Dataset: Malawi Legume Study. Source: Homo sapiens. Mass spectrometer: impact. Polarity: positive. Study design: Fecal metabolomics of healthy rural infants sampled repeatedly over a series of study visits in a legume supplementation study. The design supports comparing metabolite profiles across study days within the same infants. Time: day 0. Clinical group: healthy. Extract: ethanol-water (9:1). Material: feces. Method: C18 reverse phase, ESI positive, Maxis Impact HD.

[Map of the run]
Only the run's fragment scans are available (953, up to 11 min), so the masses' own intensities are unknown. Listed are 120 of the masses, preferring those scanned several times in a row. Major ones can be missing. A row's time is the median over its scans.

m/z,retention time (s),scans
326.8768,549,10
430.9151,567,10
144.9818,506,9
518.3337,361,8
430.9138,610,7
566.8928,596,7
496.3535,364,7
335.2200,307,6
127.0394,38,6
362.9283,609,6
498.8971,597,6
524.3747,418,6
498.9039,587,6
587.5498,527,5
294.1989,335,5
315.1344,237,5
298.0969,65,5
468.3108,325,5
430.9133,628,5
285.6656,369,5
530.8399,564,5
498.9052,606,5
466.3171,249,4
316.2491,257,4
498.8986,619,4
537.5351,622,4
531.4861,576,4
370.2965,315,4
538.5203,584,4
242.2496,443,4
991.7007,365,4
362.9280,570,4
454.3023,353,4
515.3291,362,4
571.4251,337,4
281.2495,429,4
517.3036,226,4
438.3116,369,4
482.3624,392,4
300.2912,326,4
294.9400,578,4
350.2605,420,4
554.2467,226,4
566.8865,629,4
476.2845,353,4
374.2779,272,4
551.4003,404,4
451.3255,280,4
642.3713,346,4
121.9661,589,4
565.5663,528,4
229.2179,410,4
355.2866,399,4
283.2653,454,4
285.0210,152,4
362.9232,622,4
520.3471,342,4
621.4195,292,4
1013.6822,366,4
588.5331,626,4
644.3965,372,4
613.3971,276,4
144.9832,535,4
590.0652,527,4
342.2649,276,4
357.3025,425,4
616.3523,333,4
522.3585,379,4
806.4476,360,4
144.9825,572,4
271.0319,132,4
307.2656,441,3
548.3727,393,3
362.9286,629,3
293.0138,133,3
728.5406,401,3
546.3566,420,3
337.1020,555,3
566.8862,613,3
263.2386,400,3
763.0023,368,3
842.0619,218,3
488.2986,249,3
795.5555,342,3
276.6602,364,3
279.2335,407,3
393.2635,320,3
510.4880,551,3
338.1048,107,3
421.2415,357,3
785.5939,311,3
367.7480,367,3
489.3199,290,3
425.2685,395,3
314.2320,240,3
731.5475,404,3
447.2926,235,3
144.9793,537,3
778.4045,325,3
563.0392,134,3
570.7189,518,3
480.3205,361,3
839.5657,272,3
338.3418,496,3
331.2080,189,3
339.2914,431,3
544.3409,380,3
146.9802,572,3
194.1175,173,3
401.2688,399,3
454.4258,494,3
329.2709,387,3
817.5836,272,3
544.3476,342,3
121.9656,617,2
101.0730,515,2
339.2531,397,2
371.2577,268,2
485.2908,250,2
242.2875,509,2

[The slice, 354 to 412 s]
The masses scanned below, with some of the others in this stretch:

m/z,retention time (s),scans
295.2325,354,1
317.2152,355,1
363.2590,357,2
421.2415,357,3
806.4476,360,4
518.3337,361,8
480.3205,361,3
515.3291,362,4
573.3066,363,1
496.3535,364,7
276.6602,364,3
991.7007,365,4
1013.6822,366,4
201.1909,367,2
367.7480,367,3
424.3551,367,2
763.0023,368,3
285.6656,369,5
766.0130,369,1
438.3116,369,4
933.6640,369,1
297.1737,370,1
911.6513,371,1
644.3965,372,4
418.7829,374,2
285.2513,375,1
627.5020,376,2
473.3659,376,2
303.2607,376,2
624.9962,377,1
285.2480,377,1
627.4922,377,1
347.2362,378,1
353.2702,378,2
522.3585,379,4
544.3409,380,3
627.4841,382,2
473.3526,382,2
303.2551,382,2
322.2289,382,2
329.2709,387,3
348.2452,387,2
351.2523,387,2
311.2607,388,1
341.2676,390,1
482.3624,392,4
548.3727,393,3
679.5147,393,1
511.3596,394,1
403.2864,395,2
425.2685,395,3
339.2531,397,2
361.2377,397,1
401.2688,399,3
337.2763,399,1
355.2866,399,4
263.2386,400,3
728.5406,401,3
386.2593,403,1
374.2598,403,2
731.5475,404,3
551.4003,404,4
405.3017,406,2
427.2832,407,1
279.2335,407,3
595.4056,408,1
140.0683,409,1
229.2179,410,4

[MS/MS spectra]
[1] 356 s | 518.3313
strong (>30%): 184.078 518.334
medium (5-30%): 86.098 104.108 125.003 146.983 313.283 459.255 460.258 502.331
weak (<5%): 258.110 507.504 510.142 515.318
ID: Neutral losses: C3H9N to 459.255. Low-mass fragments fit 104.108 C5H14NO+, 86.098 C5H12N+. Often a marker: 104.108 (choline); isomers are possible.

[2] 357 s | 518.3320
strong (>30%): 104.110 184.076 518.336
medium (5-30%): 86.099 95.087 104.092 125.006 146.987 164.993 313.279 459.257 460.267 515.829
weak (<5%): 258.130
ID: Neutral losses: C3H9N to 459.257. Low-mass fragments fit 95.087 C7H11+.

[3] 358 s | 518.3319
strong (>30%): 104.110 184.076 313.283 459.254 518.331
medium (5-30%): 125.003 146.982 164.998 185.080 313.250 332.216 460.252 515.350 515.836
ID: Tentatively the lipid LPC 18:3 (C26H48NO7P, [M+H]+). This scan alone may not settle the call. Estimated probability 0.61.
Peaks:
  184.076 = C12H10NO+
  459.254 = C23H40O7P+ loss of C3H9N
  460.252 = C22H39NO7P+ loss of C4H10
  518.331 = precursor

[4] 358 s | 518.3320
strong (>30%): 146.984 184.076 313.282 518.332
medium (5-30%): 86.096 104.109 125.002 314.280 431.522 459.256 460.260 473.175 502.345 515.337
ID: Tentatively the lipid LPC 18:3 (C26H48NO7P, [M+H]+). This scan alone may not settle the call. Estimated probability 0.53.
Peaks:
  86.096 = C5H12N+
  146.984 = C4H4O4P+
  184.076 = C12H10NO+
  459.256 = C23H40O7P+ loss of C3H9N
  518.332 = precursor

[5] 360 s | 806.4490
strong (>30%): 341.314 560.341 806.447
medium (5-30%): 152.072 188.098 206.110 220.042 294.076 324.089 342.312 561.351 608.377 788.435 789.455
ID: Neutral losses: H2O to 788.435.

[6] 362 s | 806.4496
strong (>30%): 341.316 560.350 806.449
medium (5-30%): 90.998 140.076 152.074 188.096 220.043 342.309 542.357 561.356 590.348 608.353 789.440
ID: No confident match or formula.

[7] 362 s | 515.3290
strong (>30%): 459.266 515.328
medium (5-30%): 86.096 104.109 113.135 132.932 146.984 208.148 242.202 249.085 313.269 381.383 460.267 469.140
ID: Neutral losses: C4H8 to 459.266. Low-mass fragments fit 104.109 C5H14NO+, 86.096 C5H12N+. Often a marker: 104.109 (choline); isomers are possible.

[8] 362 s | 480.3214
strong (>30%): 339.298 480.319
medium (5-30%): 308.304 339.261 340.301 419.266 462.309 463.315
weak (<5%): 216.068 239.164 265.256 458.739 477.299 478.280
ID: Formula candidates: C27H43N3NaO3+, score 0.10. Neutral losses: H2O to 462.309.

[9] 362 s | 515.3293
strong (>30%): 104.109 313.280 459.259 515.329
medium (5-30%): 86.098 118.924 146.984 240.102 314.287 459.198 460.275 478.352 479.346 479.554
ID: The ion is C29H49NaO4P+. Another ion of the same compound would help confirm this. Some main peaks are unassigned, so the spectrum may be mixed.

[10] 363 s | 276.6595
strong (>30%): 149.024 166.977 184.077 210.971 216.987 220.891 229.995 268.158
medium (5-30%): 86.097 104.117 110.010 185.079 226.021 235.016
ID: No confident match or formula.

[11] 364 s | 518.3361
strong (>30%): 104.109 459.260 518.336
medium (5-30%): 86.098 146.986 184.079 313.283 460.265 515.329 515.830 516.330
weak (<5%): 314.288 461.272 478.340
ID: Neutral losses: C3H9N to 459.260. Low-mass fragments fit 86.098 C5H12N+.

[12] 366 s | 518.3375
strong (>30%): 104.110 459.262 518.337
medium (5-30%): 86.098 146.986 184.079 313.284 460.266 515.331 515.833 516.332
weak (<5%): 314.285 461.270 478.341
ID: Neutral losses: C3H9N to 459.262. Low-mass fragments fit 86.098 C5H12N+.

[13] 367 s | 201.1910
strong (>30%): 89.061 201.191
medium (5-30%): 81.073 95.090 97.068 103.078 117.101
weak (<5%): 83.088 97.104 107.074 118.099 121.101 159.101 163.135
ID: No annotation.

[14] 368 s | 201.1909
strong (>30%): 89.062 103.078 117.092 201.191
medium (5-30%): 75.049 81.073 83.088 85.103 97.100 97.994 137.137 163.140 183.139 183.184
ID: Not annotated.

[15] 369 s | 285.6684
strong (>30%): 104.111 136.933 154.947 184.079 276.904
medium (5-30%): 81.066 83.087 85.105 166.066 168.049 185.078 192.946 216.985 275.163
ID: Low-mass fragments fit 83.087 C6H11+.

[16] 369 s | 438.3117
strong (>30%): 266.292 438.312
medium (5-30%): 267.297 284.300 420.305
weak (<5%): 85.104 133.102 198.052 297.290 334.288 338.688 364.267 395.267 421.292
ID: Neutral losses: H2O to 420.305. Low-mass fragments fit 133.102 C10H13+.

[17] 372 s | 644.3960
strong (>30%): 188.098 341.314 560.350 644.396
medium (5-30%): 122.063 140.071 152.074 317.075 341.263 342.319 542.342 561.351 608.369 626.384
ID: Neutral losses: H2O to 626.384.

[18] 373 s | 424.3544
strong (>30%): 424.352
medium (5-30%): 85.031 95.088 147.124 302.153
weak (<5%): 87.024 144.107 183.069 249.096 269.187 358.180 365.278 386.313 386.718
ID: Neutral losses: C3H9N to 365.278. Low-mass fragments fit 147.124 C5H15N4O+, 95.088 C7H11+.

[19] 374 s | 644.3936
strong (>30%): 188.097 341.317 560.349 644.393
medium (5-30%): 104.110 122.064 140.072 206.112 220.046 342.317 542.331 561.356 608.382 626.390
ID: Tentative composition C33H59NO9P+. Estimated probability 0.52.
Ranked candidates for C33H58NO9P [M+H]+:
  CC(CCNC(=O)CCP(=O)(O)CC(CCC(=O)O)COCO)C1CCC2C3CCC4CC(O)CCC4(C)C3CC(O)C12C: 23%
  not listed: 77%
Peaks:
  140.072 = C7H10NO2+
  560.349 = C32H51NO5P+
  561.356 = C29H54O8P+ loss of C4H5NO
  626.390 = C33H57NO8P+ loss of H2O
  644.393 = precursor

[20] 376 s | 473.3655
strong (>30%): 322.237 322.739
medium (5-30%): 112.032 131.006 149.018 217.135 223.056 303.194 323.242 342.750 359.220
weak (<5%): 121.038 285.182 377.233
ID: Tentative composition C30H49O4+. Another ion of the same compound would help confirm this. Some main peaks are unassigned, so the spectrum may be mixed.

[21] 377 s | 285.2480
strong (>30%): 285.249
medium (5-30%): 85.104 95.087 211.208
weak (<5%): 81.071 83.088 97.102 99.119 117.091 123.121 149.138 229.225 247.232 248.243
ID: Low-mass fragments fit 83.088 C6H11+, 81.071 C6H9+.

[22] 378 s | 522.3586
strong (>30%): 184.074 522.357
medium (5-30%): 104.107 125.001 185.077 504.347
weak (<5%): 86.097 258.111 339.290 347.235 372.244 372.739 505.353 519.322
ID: LPC 18:1, C26H52NO7P, [M+H]+; lysophosphatidylcholine by its class-specific fragments.
Peaks:
  104.107 = C5H14NO+
  125.001 = C2H6O4P+
  184.074 = C5H15NO4P+
  504.347 = C26H51NO6P+ loss of H2O
  522.357 = precursor

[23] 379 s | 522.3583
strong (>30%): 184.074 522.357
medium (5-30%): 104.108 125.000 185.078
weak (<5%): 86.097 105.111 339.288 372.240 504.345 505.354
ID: LPC 18:1, C26H52NO7P, [M+H]+; lysophosphatidylcholine by its class-specific fragments.
Peaks:
  104.108 = C5H14NO+
  125.000 = C2H6O4P+
  184.074 = C5H15NO4P+
  504.345 = C26H51NO6P+ loss of H2O
  522.357 = precursor

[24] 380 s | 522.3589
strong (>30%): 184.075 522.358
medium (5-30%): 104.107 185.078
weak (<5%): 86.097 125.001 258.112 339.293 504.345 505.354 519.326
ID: Lipid: LPC 18:1 (C26H52NO7P, [M+H]+).
Peaks:
  104.107 = C5H14NO+
  125.001 = C2H6O4P+
  504.345 = C26H51NO6P+ loss of H2O
  522.358 = precursor

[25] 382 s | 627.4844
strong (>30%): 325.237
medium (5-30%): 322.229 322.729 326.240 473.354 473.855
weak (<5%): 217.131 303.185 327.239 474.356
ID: The ion is C34H68NaO8+. Estimated probability 0.99. Likely class: Glycerolipids.
Peaks:
  473.354 = C26H49O7+

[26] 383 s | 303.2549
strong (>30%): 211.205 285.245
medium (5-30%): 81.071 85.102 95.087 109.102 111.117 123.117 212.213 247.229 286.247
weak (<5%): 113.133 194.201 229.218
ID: Tentative: MG 14:0 (C17H34O4, [M+H]+). Branching and the place of the chain on the backbone are not determined. (monoacylglycerol).
Peaks:
  81.071 = C6H9+
  85.102 = C6H13+
  95.087 = C7H11+
  109.102 = C8H13+
  111.117 = C8H15+
  113.133 = C8H17+
  123.117 = C9H15+
  211.205 = C14H27O+ loss of C3H8O3
  229.218 = C14H29O2+ loss of C3H6O2
  247.229 = C14H31O3+ loss of C3H4O
  285.245 = C17H33O3+ loss of H2O

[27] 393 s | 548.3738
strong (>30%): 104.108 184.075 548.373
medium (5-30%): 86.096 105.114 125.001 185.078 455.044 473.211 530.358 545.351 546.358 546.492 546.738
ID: Level 3: LPC 20:2 | C28H54NO7P | [M+H]+. Double-bond position and branching are not determined.
Peaks:
  86.096 = C5H12N+
  104.108 = C5H14NO+
  125.001 = C2H6O4P+
  530.358 = C28H53NO6P+ loss of H2O
  548.373 = precursor

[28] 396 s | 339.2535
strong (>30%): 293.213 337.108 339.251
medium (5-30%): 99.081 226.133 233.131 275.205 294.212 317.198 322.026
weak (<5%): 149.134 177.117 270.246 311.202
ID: The ion is C20H35O4+. Estimated probability 0.91.
Peaks:
  99.081 = C6H11O+
  149.134 = C11H17+
  293.213 = C18H29O3+ loss of C2H6O
  339.251 = precursor

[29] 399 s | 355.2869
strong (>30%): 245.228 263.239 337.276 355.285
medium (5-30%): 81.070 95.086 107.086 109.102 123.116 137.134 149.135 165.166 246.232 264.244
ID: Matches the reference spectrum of MG 18:2: C21H38O4, ion [M+H]+. Compound class: monoacylglycerol.
Peaks:
  81.070 = C6H9+
  95.086 = C7H11+
  107.086 = C8H11+
  109.102 = C8H13+
  123.116 = C9H15+
  137.134 = C10H17+
  149.135 = C11H17+
  165.166 = C12H21+
  245.228 = C18H29+
  263.239 = C18H31O+ loss of C3H8O3
  355.285 = precursor

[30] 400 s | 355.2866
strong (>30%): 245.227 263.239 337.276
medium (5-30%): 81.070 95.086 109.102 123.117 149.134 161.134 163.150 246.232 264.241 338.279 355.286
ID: [M+H]+ of MG 18:2, C21H38O4; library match, given at the level the spectrum supports. (monoacylglycerol).
Peaks:
  81.070 = C6H9+
  95.086 = C7H11+
  109.102 = C8H13+
  123.117 = C9H15+
  149.134 = C11H17+
  161.134 = C12H17+
  163.150 = C12H19+
  245.227 = C18H29+
  263.239 = C18H31O+ loss of C3H8O3
  337.276 = C21H37O3+ loss of H2O
  355.286 = precursor

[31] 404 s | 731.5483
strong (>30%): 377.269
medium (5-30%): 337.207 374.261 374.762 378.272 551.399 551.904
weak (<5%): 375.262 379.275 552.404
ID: The ion is C42H76NaO8+. Estimated probability 0.99.

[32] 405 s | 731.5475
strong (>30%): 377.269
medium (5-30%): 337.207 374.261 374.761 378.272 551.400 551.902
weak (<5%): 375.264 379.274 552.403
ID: The ion is C42H76NaO8+. Estimated probability 0.99.
Peaks:
  551.400 = C32H55O7+

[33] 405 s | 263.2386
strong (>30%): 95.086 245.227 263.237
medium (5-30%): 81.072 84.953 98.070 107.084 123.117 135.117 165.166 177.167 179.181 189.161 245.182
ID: The ion is C18H31O+. Estimated probability 0.98.
Peaks:
  81.072 = C6H9+
  95.086 = C7H11+
  123.117 = C9H15+
  135.117 = C10H15+
  165.166 = C12H21+ loss of C6H10O
  179.181 = C13H23+ loss of C5H8O
  245.227 = C18H29+ loss of H2O
  263.237 = precursor

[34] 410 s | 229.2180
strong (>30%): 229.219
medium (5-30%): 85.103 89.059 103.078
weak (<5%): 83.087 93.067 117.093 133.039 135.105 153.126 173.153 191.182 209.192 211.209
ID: Ion C14H29O2+, likely [M+H]+ of C14H28O2; structure open. Estimated probability 0.90. Likely class: Fatty Acyls.
Ranked candidates for C14H28O2 [M+H]+:
  Ethyl dodecanoate, CCCCCCCCCCCC(=O)OCC: 27%
  Methyl tridecanoate, CCCCCCCCCCCCC(=O)OC: 5%
  Myristic acid, CCCCCCCCCCCCCC(=O)O: 5%
  9,10-dimethyldodecanoic acid, CCC(C)C(C)CCCCCCCC(=O)O: 4%
  10,11-dimethyldodecanoic acid, CC(C)C(C)CCCCCCCCC(=O)O: 3%
  not listed: 56%
Peaks:
  83.087 = C6H11+
  85.103 = C6H13+
  117.093 = C6H13O2+
  173.153 = C10H21O2+ loss of C4H8
  229.219 = precursor

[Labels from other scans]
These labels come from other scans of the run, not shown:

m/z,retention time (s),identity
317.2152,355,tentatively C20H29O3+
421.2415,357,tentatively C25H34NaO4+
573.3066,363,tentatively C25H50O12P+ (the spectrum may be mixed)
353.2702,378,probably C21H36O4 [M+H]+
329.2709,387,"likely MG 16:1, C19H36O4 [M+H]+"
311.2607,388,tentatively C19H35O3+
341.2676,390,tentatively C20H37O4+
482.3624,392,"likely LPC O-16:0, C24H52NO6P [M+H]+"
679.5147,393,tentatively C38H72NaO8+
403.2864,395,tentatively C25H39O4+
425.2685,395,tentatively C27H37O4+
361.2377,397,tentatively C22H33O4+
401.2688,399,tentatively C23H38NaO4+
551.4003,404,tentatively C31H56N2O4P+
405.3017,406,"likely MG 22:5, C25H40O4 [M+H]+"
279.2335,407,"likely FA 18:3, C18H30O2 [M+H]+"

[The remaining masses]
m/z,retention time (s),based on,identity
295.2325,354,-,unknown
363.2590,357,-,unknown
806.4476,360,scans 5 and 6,unknown
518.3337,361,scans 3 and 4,"tentatively LPC 18:3, C26H48NO7P [M+H]+"
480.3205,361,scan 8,unknown
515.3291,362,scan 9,probably C29H49NaO4P+ (the spectrum may be mixed)
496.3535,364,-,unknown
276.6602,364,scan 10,unknown
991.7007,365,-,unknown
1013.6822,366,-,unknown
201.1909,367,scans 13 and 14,unknown
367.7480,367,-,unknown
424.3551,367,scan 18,unknown
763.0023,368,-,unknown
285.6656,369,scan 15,unknown
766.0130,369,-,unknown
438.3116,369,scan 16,unknown
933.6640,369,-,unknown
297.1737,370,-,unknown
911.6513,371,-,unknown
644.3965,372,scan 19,tentatively C33H59NO9P+
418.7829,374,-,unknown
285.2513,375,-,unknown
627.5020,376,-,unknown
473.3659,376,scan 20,tentatively C30H49O4+ (the spectrum may be mixed)
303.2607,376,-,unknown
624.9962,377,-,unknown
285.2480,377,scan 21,unknown
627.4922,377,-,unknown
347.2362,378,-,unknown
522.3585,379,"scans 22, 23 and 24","LPC 18:1, C26H52NO7P [M+H]+"
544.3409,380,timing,probably [M+Na]+ of the molecule that gives 522.3585 (LPC 18:1)
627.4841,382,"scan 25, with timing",probably [2M+Na]+ of the molecule that gives 303.2551 (tentatively MG 14:0 or an isomer)
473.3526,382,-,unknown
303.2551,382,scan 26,"tentatively MG 14:0 or an isomer, C17H34O4 [M+H]+"
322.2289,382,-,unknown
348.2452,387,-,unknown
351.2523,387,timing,probably [M+Na]+ of the molecule that gives 329.2709 (likely MG 16:1)
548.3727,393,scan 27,"LPC 20:2, C28H54NO7P [M+H]+"
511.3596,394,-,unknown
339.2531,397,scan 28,C20H35O4+
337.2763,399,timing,probably [M+H-H2O]+ of the molecule that gives 355.2866 (putatively MG 18:2)
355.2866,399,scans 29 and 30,"putatively MG 18:2, C21H38O4 [M+H]+"
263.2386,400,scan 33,C18H31O+
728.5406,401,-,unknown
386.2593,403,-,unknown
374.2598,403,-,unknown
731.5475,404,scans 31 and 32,C42H76NaO8+
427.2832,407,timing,probably [M+Na]+ of the molecule that gives 405.3017 (likely MG 22:5)
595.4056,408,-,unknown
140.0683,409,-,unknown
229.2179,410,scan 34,probably C14H28O2 [M+H]+

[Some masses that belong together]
- At 379 s, 2 masses probably come from one molecule, LPC 18:1 (C26H52NO7P): 522.3585 [M+H]+ and 544.3409 [M+Na]+.
- At 382 s, 2 masses probably come from one molecule, tentatively MG 14:0 or an isomer (C17H34O4): 303.2551 [M+H]+ and 627.4841 [2M+Na]+.
- At 387 s, 2 masses probably come from one molecule, likely MG 16:1 (C19H36O4): 329.2709 [M+H]+ and 351.2523 [M+Na]+.
- At 399 s, 2 masses probably come from one molecule, putatively MG 18:2 (C21H38O4): 355.2866 [M+H]+ and 337.2763 [M+H-H2O]+.
- At 406 s, 2 masses probably come from one molecule, likely MG 22:5 (C25H40O4): 405.3017 [M+H]+ and 427.2832 [M+Na]+.